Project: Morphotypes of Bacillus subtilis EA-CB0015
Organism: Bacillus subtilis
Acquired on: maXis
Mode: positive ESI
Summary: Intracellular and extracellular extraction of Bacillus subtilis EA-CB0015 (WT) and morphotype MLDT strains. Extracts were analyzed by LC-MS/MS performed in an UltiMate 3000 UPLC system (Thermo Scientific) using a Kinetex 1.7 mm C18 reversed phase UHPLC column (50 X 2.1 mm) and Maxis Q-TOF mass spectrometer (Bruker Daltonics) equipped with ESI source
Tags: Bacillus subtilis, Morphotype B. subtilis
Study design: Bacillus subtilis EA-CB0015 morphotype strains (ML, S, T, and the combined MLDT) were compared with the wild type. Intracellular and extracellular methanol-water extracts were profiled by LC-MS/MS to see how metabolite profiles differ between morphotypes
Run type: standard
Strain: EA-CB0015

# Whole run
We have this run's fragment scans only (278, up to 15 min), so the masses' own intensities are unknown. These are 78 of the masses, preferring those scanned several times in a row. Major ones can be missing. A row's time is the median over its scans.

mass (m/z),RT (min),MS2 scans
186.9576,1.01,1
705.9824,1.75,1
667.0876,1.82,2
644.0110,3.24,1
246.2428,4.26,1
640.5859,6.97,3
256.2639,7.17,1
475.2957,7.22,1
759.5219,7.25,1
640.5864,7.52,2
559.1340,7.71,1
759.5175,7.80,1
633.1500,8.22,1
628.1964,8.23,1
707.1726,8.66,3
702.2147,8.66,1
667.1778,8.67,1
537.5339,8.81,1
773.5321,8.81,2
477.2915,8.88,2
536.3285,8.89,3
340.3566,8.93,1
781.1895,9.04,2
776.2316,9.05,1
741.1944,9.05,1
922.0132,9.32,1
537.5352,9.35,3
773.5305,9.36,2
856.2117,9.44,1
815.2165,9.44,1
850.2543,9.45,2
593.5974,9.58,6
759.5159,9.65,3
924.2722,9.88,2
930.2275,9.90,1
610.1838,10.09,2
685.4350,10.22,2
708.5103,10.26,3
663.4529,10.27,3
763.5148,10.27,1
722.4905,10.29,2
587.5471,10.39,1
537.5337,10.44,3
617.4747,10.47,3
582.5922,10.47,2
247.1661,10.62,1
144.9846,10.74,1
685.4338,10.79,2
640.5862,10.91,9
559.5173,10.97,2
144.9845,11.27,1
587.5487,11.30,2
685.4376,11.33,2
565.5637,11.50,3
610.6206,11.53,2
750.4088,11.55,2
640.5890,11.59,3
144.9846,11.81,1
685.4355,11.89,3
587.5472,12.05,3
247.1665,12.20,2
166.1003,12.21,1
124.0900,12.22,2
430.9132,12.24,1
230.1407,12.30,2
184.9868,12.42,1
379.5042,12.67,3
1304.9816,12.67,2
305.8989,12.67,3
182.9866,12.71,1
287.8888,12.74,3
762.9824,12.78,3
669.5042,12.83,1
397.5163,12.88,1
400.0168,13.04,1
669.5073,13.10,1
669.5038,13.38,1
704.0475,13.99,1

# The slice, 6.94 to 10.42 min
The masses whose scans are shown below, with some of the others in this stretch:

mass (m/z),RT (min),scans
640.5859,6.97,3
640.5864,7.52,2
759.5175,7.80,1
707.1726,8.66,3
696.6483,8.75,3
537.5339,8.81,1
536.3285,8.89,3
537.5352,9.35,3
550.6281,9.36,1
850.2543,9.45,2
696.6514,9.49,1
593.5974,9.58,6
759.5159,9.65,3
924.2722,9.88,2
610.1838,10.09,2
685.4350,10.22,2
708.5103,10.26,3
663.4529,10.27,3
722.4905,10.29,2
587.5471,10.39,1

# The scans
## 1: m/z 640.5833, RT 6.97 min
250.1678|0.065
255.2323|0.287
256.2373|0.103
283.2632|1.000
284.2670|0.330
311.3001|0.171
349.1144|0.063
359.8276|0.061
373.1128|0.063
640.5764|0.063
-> Tentative composition C39H78NO5+.
Peaks: 283.2632 C18H35O2+; 255.2323 C16H31O2+; 250.1678 C11H24NO5+

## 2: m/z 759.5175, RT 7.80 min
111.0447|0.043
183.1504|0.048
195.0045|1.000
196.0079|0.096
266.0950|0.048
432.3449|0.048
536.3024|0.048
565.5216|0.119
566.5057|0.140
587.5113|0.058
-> Tentative composition C39H77NaO10P+.
Peaks: 111.0447 C6H7O2+

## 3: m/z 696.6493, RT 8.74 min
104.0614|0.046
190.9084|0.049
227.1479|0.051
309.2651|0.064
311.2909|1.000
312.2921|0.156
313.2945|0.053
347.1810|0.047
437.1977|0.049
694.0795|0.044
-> Tentative composition C43H86NO5+. Much of the strong signal is not assigned to this ion.

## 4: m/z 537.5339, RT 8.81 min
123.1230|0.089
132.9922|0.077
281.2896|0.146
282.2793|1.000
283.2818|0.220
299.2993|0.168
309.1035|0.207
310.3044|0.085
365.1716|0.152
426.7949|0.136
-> Tentative composition C34H69N2O2+.

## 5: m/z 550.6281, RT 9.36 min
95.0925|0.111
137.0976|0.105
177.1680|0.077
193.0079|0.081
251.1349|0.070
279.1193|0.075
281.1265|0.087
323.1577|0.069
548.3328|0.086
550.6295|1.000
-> Tentative composition C38H80N+.

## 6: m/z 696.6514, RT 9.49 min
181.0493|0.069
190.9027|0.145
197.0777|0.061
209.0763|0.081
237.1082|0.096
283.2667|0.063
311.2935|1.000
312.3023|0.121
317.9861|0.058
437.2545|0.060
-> Tentative composition C43H86NO5+. Estimated probability 0.58.
Peaks: 311.2935 C20H39O2+

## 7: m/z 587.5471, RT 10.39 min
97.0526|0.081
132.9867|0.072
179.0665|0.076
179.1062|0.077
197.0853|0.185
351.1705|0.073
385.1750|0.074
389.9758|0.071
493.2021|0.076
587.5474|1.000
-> Tentative composition C36H72N2NaO2+. This ion alone may not settle the call.

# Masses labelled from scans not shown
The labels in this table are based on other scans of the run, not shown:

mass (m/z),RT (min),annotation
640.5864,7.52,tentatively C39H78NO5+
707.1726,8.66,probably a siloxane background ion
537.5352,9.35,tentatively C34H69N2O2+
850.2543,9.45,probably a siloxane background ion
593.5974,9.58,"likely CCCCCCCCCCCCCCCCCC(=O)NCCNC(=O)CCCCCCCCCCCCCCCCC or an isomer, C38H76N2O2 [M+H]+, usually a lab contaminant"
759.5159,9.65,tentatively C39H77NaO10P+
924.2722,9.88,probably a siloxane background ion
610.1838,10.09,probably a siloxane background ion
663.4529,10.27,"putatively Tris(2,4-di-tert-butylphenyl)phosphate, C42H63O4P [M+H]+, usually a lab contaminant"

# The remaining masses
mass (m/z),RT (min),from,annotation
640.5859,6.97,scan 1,tentatively C39H78NO5+
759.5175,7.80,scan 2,tentatively C39H77NaO10P+
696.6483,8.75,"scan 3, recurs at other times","tentatively C43H86NO5+ (the spectrum may be mixed) (perhaps background, or a peak's tail)"
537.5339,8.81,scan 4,tentatively C34H69N2O2+
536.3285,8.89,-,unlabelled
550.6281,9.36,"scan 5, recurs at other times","tentatively C38H80N+ (perhaps background, or a peak's tail)"
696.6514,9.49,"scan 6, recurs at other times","tentatively C43H86NO5+ (perhaps background, or a peak's tail)"
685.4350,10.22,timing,"probably [M+Na]+ of the molecule that gives 663.4529 (putatively Tris(2,4-di-tert-butylphenyl)phosphate), usually a lab contaminant"
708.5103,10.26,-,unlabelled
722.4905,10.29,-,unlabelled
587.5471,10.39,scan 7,tentatively C36H72N2NaO2+

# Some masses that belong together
- At 10.27 min, 2 masses probably come from one molecule, putatively Tris(2,4-di-tert-butylphenyl)phosphate (C42H63O4P), usually a lab contaminant: 663.4529 [M+H]+ and 685.4350 [M+Na]+.